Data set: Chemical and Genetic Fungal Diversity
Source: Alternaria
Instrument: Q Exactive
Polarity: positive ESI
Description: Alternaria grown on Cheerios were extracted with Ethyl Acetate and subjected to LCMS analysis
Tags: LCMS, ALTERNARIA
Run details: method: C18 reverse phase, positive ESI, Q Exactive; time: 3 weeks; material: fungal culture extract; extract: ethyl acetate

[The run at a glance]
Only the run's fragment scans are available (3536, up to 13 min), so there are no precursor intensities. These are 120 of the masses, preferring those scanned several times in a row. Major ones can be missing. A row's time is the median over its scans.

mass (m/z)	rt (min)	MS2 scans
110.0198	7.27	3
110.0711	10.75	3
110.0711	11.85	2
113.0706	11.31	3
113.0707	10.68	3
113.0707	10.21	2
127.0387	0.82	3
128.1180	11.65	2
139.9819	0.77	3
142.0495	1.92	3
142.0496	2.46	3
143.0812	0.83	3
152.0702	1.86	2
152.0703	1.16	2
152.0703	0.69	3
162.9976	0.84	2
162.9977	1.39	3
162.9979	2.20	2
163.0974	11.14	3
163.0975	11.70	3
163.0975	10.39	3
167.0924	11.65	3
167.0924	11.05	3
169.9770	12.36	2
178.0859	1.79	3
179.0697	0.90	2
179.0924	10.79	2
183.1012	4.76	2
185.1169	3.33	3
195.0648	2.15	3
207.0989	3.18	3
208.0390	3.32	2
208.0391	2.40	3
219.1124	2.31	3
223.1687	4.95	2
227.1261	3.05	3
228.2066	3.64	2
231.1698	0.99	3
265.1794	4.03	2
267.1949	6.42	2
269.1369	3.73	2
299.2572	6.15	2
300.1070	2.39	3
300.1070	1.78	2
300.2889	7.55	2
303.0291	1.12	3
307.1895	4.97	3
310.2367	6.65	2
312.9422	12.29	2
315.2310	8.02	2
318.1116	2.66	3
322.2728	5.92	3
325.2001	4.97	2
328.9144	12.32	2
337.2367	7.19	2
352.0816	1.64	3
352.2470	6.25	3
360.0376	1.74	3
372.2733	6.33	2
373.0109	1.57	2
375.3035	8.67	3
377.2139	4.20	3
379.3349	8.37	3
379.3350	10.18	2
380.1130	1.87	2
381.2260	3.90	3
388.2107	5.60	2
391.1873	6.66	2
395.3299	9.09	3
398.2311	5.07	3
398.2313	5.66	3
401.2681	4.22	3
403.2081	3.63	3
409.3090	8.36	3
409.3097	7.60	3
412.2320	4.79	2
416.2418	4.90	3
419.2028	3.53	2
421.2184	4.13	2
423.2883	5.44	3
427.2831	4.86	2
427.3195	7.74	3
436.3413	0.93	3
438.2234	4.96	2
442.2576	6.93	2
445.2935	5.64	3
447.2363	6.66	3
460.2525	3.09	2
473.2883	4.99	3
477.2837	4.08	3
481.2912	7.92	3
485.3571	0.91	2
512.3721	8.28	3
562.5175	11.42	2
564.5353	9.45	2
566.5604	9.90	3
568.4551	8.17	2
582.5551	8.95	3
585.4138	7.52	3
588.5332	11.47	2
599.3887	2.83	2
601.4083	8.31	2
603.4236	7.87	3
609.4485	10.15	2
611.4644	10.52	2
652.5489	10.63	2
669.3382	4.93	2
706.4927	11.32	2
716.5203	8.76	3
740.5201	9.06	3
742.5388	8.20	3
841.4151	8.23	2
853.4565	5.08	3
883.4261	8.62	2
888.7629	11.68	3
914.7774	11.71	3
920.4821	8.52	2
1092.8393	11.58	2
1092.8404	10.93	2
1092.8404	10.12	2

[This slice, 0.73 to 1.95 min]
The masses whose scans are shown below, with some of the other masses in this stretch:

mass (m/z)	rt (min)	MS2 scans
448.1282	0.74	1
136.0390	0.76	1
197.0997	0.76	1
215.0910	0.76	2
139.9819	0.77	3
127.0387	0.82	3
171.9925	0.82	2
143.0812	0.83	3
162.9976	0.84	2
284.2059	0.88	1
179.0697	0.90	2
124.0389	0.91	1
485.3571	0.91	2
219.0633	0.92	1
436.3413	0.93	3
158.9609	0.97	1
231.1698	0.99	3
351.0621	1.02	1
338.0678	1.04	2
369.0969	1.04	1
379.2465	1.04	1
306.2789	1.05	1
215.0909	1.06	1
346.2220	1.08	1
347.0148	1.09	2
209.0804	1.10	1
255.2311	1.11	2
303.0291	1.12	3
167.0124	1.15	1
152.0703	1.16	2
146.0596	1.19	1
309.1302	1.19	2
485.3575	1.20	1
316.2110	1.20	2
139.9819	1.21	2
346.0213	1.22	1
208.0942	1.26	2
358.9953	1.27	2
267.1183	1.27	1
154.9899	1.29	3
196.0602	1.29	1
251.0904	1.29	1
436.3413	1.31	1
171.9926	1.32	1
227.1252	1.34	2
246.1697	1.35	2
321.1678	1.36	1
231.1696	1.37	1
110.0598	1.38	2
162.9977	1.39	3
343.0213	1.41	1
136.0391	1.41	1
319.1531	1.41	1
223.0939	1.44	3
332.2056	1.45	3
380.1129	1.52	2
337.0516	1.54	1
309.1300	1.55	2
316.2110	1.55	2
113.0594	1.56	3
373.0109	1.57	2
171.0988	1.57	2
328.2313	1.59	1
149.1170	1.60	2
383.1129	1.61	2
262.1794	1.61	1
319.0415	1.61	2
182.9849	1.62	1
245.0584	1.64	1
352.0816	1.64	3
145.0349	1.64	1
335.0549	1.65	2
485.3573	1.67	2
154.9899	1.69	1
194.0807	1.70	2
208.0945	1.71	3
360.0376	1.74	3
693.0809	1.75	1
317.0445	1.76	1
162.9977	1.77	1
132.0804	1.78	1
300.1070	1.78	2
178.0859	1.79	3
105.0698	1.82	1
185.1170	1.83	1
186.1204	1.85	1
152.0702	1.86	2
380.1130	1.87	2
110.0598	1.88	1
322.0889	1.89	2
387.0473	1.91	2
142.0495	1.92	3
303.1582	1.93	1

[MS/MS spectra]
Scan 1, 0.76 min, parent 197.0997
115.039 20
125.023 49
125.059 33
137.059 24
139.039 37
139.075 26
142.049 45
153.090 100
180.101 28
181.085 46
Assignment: Best ion formula, uncertain: C10H14NO3+. The selected precursor is its M+1 isotope peak.

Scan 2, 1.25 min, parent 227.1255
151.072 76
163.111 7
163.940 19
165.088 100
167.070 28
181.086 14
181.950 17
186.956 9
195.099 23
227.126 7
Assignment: Losses from the precursor: CH4O to 195.099. Small ions: 167.070 C9H11O3+, 163.111 C11H15O+.

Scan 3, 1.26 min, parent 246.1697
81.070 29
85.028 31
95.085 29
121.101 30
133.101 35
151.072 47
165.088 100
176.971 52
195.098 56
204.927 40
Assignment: Best ion formula, uncertain: C12H24NO4+. This scan alone may not settle the call.

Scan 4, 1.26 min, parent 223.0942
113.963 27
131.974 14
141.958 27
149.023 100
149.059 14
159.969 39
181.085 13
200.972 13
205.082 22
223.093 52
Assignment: Best ion formula, uncertain: C10H16NaO4+. This ion alone may not settle the call. Much of the strong signal is not assigned to this ion.

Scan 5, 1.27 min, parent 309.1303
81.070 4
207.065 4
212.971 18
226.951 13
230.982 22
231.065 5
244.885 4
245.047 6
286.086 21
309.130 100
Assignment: Best ion formula, uncertain: C14H22NaO6+. This scan alone may not settle the call.

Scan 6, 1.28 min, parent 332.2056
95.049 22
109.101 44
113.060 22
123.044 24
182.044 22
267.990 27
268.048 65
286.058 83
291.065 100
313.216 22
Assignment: Composition C16H30NO6+; not identified further. This scan alone may not settle the call.

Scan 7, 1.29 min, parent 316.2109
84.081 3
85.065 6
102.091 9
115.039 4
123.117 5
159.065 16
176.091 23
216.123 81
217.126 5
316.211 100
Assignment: [M+H]+ of C16H29NO5; best candidate, uncertain: COC(=O)CCC(=O)OCCN1C(C)(C)CC(O)CC1(C)C.
Ranked candidates for C16H29NO5 [M+H]+:
COC(=O)CCC(=O)OCCN1C(C)(C)CC(O)CC1(C)C: 66%
C=C(CC(=O)OC)OOCCN1C(C)(C)CC(O)CC1(C)C: 6%
COC(=O)CCC(=O)OCCN1C(C)(C)CCC(O)C1(C)C: 3%
something else: 25%
Peak assignments:
316.211: precursor
216.123: C10H18NO4+
176.091: C7H14NO4+
159.065: C7H11O4+
123.117: C9H15+
115.039: C5H7O3+
102.091: C5H12NO+
85.065: C5H9O+
84.081: C5H10N+

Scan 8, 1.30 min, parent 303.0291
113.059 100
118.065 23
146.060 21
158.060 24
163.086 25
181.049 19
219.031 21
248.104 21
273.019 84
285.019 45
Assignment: Likely formula C12H12Cl2N2O3 ([M+H]+, ion C12H13Cl2N2O3+).
Peak assignments:
285.019: C12H11Cl2N2O2+
273.019: C11H11Cl2N2O2+
219.031: C11H8ClN2O+
163.086: C9H11N2O+
158.060: C10H8NO+
146.060: C9H8NO+
118.065: C8H8N+
113.059: C6H9O2+

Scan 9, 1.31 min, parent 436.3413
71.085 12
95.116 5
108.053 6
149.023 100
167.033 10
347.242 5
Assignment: Likely formula C26H42O4 ([M+NH4]+, ion C26H46NO4+). Likely class: Benzene and substituted derivatives.
Ranked candidates for C26H42O4 [M+NH4]+:
Dinonyl phthalate, CCCCCCCCCOC(=O)c1ccccc1C(=O)OCCCCCCCCC: 11%
Octyl decyl phthalate, CCCCCCCCCCOC(=O)c1ccccc1C(=O)OCCCCCCCC: 5%
1-O-heptyl 2-O-undecyl benzene-1,2-dicarboxylate, CCCCCCCCCCCOC(=O)c1ccccc1C(=O)OCCCCCCC: 4%
bis(2-ethylheptyl) benzene-1,2-dicarboxylate, CCCCCC(CC)COC(=O)c1ccccc1C(=O)OCC(CC)CCCCC: 3%
something else: 77%
Peak assignments:
167.033: C8H7O4+
149.023: C8H5O3+
71.085: C5H11+

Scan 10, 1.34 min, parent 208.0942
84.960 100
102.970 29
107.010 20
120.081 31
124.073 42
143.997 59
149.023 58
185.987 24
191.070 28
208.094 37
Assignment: Best ion formula, uncertain: C9H15NNaO3+. This ion alone may not settle the call. Much of the strong signal is not assigned to this ion.

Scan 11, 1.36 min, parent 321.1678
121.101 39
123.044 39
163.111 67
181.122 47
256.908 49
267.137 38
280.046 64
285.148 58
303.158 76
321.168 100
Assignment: Likely formula C18H24O5 ([M+H]+, ion C18H25O5+).
Peak assignments:
321.168: precursor
303.158: C18H23O4+
285.148: C18H21O3+
267.137: C18H19O2+
181.122: C11H17O2+
163.111: C11H15O+
123.044: C7H7O2+

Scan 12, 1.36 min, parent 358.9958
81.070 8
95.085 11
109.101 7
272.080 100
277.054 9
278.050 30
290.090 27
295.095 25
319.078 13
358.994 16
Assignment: Small ions: 109.101 C8H13+, 95.085 C7H11+, 81.070 C6H9+.

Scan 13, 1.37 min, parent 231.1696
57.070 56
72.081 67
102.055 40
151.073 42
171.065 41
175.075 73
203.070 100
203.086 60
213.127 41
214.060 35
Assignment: Composition C11H23N2O3+; not identified further. This scan alone may not settle the call.

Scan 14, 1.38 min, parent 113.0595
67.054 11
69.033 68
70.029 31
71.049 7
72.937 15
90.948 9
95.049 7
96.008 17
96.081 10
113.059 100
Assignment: Composition C6H9O2+; not identified further. Possibly formed in the source.

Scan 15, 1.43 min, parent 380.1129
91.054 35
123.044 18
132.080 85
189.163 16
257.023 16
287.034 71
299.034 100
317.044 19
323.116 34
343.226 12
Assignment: Small ions: 132.080 C9H10N+, 123.044 C7H7O2+, 91.054 C7H7+. Often a marker: 91.054 (benzyl or tropylium); isomers are possible. Formula candidates: C16H23NNaO6S+ 0.12.

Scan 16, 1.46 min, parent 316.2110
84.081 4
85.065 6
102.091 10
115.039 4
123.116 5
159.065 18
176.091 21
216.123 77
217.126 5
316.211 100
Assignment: [M+H]+ of C16H29NO5; best candidate, uncertain: COC(=O)CCC(=O)OCCN1C(C)(C)CC(O)CC1(C)C.
Ranked candidates for C16H29NO5 [M+H]+:
COC(=O)CCC(=O)OCCN1C(C)(C)CC(O)CC1(C)C: 66%
C=C(CC(=O)OC)OOCCN1C(C)(C)CC(O)CC1(C)C: 6%
COC(=O)CCC(=O)OCCN1C(C)(C)CCC(O)C1(C)C: 3%
something else: 25%
Peak assignments:
316.211: precursor
216.123: C10H18NO4+
176.091: C7H14NO4+
159.065: C7H11O4+
123.116: C9H15+
115.039: C5H7O3+
102.091: C5H12NO+
85.065: C5H9O+
84.081: C5H10N+

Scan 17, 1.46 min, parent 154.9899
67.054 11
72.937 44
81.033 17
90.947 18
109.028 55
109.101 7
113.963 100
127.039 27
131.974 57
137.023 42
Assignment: Probably not a sample metabolite as such: iron adduct ion, FeC4H7N2O+.

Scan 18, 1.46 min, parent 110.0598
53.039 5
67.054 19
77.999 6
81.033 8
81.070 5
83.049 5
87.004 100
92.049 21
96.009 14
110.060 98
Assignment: Likely formula C6H7NO ([M+H]+, ion C6H8NO+).

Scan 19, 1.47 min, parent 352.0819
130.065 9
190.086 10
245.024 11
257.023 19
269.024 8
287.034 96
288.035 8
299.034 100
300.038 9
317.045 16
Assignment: [M+NH4]+ of C13H16Cl2N2O4; best candidate, uncertain: CC(=O)Nc1ccc(C(O)C(CO)NC(=O)C(Cl)Cl)cc1. Likely class: Benzene and substituted derivatives.
Ranked candidates for C13H16Cl2N2O4 [M+NH4]+:
CC(=O)Nc1ccc(C(O)C(CO)NC(=O)C(Cl)Cl)cc1: 67%
CC(=O)Nc1cccc(C(O)C(CO)NC(=O)C(Cl)Cl)c1 (in silico): 3%
something else: 30%
Peak assignments:
317.045: C13H15Cl2N2O3+
299.034: C13H13Cl2N2O2+
287.034: C12H13Cl2N2O2+
269.024: C12H11Cl2N2O+
257.023: C11H11Cl2N2O+
245.024: C10H11Cl2N2O+
190.086: C11H12NO2+
130.065: C9H8N+

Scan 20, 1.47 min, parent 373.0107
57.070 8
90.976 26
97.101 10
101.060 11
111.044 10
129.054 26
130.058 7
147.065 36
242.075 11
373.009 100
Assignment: Appears at about the same time as scan 19, and the two masses fit one molecule, C13H16Cl2N2O4, as [M+NH4]+ there and [M+K]+ here. [M+K]+ of C13H16Cl2N2O4; best candidate, uncertain: CC(=O)Nc1ccc(C(O)C(CO)NC(=O)C(Cl)Cl)cc1. Likely class: Benzene and substituted derivatives. This ion alone may not settle the call.
Peak assignments:
373.009: precursor
147.065: C6H11O4+
129.054: C6H9O3+
111.044: C6H7O2+
101.060: C5H9O2+
97.101: C7H13+
57.070: C4H9+

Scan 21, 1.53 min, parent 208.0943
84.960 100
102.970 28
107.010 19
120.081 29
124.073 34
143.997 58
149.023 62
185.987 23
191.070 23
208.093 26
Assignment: Best ion formula, uncertain: C9H15NNaO3+. This ion alone may not settle the call. Much of the strong signal is not assigned to this ion.

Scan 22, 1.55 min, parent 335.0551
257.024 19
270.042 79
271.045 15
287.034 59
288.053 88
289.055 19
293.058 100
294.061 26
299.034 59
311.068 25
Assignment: Comes out with scan 19, and together they fit one molecule, C13H16Cl2N2O4, as [M+NH4]+ there and [M+H]+ here. So this ion is probably C13H17Cl2N2O4+.

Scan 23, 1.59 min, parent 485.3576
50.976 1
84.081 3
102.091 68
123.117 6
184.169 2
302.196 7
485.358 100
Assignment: Likely CC1(C)CC(OC(=O)CCC(=O)OC2CC(C)(C)N(CCO)C(C)(C)C2)CC(C)(C)N1CCO (C26H48N2O6, [M+H]+). Likely class: Piperidines.
Ranked candidates for C26H48N2O6 [M+H]+:
CC1(C)CC(OC(=O)CCC(=O)OC2CC(C)(C)N(CCO)C(C)(C)C2)CC(C)(C)N1CCO: 72%
CCON1C(C)(C)CC(OC(=O)CCC(=O)OC2CC(C)(C)N(OCC)C(C)(C)C2)CC1(C)C: 4%
something else: 24%
Peak assignments:
485.358: precursor
302.196: C15H28NO5+ (piece *OC(=O)CCC(=O)OC1CC(C)(C)N(CCO)C(C)(C)C1)
123.117: C9H15+
102.091: C5H12NO+

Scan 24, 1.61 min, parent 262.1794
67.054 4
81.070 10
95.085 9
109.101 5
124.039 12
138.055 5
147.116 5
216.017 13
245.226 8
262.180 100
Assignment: Composition C16H24NO2+; not identified further. This scan alone may not settle the call.
Peak assignments:
262.180: precursor
147.116: C11H15+
138.055: C7H8NO2+
124.039: C6H6NO2+
109.101: C8H13+
95.085: C7H11+
81.070: C6H9+
67.054: C5H7+

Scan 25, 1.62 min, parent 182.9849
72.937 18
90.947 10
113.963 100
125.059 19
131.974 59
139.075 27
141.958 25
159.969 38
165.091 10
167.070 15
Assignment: Probably not a sample metabolite as such: iron adduct ion, FeC5H7N2O2+.

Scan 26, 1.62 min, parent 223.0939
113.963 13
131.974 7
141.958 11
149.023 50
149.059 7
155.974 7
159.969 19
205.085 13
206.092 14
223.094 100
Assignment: Best ion formula, uncertain: C10H16NaO4+. This ion alone may not settle the call.

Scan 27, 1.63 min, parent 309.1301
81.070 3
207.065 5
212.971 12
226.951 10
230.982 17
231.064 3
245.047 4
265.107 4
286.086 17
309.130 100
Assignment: Best ion formula, uncertain: C14H22NaO6+. This ion alone may not settle the call.

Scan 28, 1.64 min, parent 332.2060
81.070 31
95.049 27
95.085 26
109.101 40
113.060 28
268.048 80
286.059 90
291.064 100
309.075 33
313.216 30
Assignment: Best ion formula, uncertain: C16H30NO6+. This scan alone may not settle the call.

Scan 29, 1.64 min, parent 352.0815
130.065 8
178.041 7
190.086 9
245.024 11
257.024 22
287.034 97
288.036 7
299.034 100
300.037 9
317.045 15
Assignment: [M+NH4]+ of C13H16Cl2N2O4; best candidate, uncertain: CC(=O)Nc1ccc(C(O)C(CO)NC(=O)C(Cl)Cl)cc1. Likely class: Benzene and substituted derivatives.
Ranked candidates for C13H16Cl2N2O4 [M+NH4]+:
CC(=O)Nc1ccc(C(O)C(CO)NC(=O)C(Cl)Cl)cc1: 67%
CC(=O)Nc1cccc(C(O)C(CO)NC(=O)C(Cl)Cl)c1 (in silico): 3%
something else: 30%
Peak assignments:
317.045: C13H15Cl2N2O3+
299.034: C13H13Cl2N2O2+
287.034: C12H13Cl2N2O2+
257.024: C11H11Cl2N2O+
245.024: C10H11Cl2N2O+
190.086: C11H12NO2+
178.041: C10H9ClN+
130.065: C9H8N+

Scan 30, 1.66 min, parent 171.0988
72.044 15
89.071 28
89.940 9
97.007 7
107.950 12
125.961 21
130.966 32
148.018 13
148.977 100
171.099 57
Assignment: No confident match or formula.

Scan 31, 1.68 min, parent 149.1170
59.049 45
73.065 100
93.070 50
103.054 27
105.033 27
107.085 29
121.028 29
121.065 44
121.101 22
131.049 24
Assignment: Likely formula C7H16O3 ([M+H]+, ion C7H17O3+).

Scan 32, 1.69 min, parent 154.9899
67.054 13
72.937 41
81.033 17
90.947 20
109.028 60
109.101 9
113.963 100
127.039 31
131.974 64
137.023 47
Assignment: Probably not a sample metabolite as such: iron adduct ion, FeC4H7N2O+.

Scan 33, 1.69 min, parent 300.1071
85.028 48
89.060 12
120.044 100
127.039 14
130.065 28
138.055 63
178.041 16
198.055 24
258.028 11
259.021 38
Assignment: Tentatively O=C(O)c1ccccc1NC1OC(CO)C(O)C(O)C1O or a related isomer (C13H17NO7, [M+H]+).
Ranked candidates for C13H17NO7 [M+H]+:
O=C(O)c1ccccc1NC1OC(CO)C(O)C(O)C1O: 35%
anthraniloyl-O-glucose, Nc1ccccc1C(=O)OC1OC(CO)C(O)C(O)C1O: 6%
2-[(3,4,5,6-tetrahydroxy-2-oxohexyl)amino]benzoic acid, O=C(O)c1ccccc1NCC(=O)C(O)C(O)C(O)CO: 4%
something else: 55%
Peak assignments:
198.055: C12H8NO2+
138.055: C7H8NO2+
130.065: C9H8N+
127.039: C6H7O3+
120.044: C7H6NO+
89.060: C4H9O2+
85.028: C4H5O2+

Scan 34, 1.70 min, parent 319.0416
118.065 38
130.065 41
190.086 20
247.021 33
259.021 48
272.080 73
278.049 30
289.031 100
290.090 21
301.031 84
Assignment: Reads as metal adduct ion.

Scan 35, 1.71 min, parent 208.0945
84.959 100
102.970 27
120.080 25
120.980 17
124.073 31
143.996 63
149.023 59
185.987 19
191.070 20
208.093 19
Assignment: Best ion formula, uncertain: C9H15NNaO3+. This ion alone may not settle the call. Much of the strong signal is not assigned to this ion.

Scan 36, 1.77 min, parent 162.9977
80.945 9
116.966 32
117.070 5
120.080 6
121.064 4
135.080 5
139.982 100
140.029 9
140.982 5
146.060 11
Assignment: Reads as inorganic or metal-containing ion. This scan alone may not settle the call.

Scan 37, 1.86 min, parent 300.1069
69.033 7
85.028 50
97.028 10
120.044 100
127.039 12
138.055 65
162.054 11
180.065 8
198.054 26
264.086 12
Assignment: Likely formula C13H17NO7 ([M+H]+, ion C13H18NO7+).
Ranked candidates for C13H17NO7 [M+H]+:
O=C(O)c1ccccc1NC1OC(CO)C(O)C(O)C1O: 36%
anthraniloyl-O-glucose, Nc1ccccc1C(=O)OC1OC(CO)C(O)C(O)C1O: 5%
something else: 59%
Peak assignments:
264.086: C13H14NO5+
198.054: C12H8NO2+
180.065: C9H10NO3+
162.054: C9H8NO2+
138.055: C7H8NO2+
127.039: C6H7O3+
120.044: C7H6NO+
97.028: C5H5O2+
85.028: C4H5O2+
69.033: C4H5O+

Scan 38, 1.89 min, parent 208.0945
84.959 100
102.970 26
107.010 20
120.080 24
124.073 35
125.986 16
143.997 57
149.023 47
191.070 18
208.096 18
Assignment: Best ion formula, uncertain: C9H15NNaO3+. This ion alone may not settle the call. Much of the strong signal is not assigned to this ion.

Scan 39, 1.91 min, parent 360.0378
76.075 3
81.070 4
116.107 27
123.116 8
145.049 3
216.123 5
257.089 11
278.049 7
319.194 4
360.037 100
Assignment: Small ions: 145.049 C6H9O4+, 123.116 C9H15+, 116.107 C6H14NO+, 81.070 C6H9+, 76.075 C3H10NO+.

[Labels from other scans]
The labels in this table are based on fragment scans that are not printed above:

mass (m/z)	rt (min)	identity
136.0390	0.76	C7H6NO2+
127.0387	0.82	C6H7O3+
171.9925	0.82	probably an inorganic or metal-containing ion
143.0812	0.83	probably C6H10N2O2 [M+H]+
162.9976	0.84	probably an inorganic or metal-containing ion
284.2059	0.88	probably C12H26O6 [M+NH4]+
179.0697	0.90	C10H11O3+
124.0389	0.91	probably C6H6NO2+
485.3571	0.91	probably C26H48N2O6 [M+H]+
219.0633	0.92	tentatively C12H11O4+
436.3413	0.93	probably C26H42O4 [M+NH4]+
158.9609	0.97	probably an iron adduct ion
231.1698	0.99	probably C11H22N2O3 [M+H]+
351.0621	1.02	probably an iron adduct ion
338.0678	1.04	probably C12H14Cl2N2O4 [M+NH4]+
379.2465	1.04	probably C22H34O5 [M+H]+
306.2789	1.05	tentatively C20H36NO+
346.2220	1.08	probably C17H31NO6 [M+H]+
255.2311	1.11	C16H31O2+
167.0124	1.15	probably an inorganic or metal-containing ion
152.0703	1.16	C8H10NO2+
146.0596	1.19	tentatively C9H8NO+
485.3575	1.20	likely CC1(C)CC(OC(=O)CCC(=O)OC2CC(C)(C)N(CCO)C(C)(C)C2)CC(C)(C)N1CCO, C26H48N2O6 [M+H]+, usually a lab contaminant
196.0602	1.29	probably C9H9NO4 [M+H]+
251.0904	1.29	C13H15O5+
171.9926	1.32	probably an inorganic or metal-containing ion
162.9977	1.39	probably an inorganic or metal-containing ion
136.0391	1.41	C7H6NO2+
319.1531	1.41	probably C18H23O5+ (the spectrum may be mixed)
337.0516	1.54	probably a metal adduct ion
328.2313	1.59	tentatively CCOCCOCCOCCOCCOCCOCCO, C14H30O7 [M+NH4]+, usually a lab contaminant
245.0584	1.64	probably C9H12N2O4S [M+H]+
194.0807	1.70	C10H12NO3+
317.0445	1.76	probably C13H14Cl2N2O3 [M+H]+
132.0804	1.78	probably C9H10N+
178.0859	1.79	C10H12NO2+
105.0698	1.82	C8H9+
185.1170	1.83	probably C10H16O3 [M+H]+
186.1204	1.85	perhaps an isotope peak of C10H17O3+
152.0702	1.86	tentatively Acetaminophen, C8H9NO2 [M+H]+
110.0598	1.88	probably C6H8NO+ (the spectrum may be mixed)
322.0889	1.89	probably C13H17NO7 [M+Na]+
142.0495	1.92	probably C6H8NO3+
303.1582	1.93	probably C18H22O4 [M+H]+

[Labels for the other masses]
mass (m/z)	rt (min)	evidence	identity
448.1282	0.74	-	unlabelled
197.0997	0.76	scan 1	perhaps an isotope peak of C10H14NO3+
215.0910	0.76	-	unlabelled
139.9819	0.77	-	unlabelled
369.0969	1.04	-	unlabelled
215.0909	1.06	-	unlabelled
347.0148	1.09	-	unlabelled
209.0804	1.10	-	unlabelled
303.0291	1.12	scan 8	probably C12H12Cl2N2O3 [M+H]+
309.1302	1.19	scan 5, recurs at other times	tentatively C14H22NaO6+ (perhaps background, or a peak's tail)
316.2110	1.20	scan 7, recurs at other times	tentatively COC(=O)CCC(=O)OCCN1C(C)(C)CC(O)CC1(C)C, C16H29NO5 [M+H]+, usually a lab contaminant (perhaps background, or a peak's tail)
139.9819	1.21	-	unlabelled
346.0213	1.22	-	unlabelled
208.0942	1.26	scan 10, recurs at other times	tentatively C9H15NNaO3+ (the spectrum may be mixed) (perhaps background, or a peak's tail)
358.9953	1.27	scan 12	unlabelled
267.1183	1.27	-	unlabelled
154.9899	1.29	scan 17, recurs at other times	probably an iron adduct ion (perhaps background, or a peak's tail)
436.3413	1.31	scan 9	probably C26H42O4 [M+NH4]+
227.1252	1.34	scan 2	unlabelled
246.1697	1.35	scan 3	tentatively C12H24NO4+
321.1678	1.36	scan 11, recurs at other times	probably C18H24O5 [M+H]+ (perhaps background, or a peak's tail)
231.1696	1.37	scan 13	probably C11H23N2O3+
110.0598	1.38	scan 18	probably C6H7NO [M+H]+
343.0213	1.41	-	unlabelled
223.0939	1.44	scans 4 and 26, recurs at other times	tentatively C10H16NaO4+ (the spectrum may be mixed) (perhaps background, or a peak's tail)
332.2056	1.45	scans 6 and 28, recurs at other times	probably C16H30NO6+ (perhaps background, or a peak's tail)
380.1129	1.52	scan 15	unlabelled
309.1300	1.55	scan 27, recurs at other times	tentatively C14H22NaO6+ (perhaps background, or a peak's tail)
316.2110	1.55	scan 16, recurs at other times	tentatively COC(=O)CCC(=O)OCCN1C(C)(C)CC(O)CC1(C)C, C16H29NO5 [M+H]+, usually a lab contaminant (perhaps background, or a peak's tail)
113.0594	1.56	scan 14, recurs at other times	probably C6H9O2+ (perhaps background, or a peak's tail)
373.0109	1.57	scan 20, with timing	probably [M+K]+ of the molecule that gives 352.0816 (tentatively CC(=O)Nc1ccc(C(O)C(CO)NC(=O)C(Cl)Cl)cc1)
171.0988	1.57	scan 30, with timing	probably [M+Na]+ of the molecule that gives 149.1170 (C7H16O3)
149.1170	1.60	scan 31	probably C7H16O3 [M+H]+
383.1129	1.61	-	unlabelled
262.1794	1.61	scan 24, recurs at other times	probably C16H24NO2+ (perhaps background, or a peak's tail)
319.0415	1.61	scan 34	probably a metal adduct ion
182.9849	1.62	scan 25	probably an iron adduct ion
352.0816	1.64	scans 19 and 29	tentatively CC(=O)Nc1ccc(C(O)C(CO)NC(=O)C(Cl)Cl)cc1, C13H16Cl2N2O4 [M+NH4]+
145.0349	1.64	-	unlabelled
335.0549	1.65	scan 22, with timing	probably [M+H]+ of the molecule that gives 352.0816 (tentatively CC(=O)Nc1ccc(C(O)C(CO)NC(=O)C(Cl)Cl)cc1)
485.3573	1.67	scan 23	likely CC1(C)CC(OC(=O)CCC(=O)OC2CC(C)(C)N(CCO)C(C)(C)C2)CC(C)(C)N1CCO, C26H48N2O6 [M+H]+, usually a lab contaminant
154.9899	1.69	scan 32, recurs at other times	probably an iron adduct ion (perhaps background, or a peak's tail)
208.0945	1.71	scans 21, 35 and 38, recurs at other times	tentatively C9H15NNaO3+ (the spectrum may be mixed) (perhaps background, or a peak's tail)
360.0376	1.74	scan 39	unlabelled
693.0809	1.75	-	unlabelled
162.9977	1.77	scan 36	probably an inorganic or metal-containing ion
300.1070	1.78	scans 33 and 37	tentatively O=C(O)c1ccccc1NC1OC(CO)C(O)C(O)C1O or an isomer, C13H17NO7 [M+H]+
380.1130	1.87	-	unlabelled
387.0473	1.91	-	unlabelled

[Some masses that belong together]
- At 1.60 min, 2 masses probably come from one molecule, C7H16O3: 149.1170 [M+H]+ and 171.0988 [M+Na]+.
- At 1.64 min, 3 masses probably come from one molecule, tentatively CC(=O)Nc1ccc(C(O)C(CO)NC(=O)C(Cl)Cl)cc1 (C13H16Cl2N2O4): 352.0816 [M+NH4]+, 335.0549 [M+H]+ and 373.0109 [M+K]+.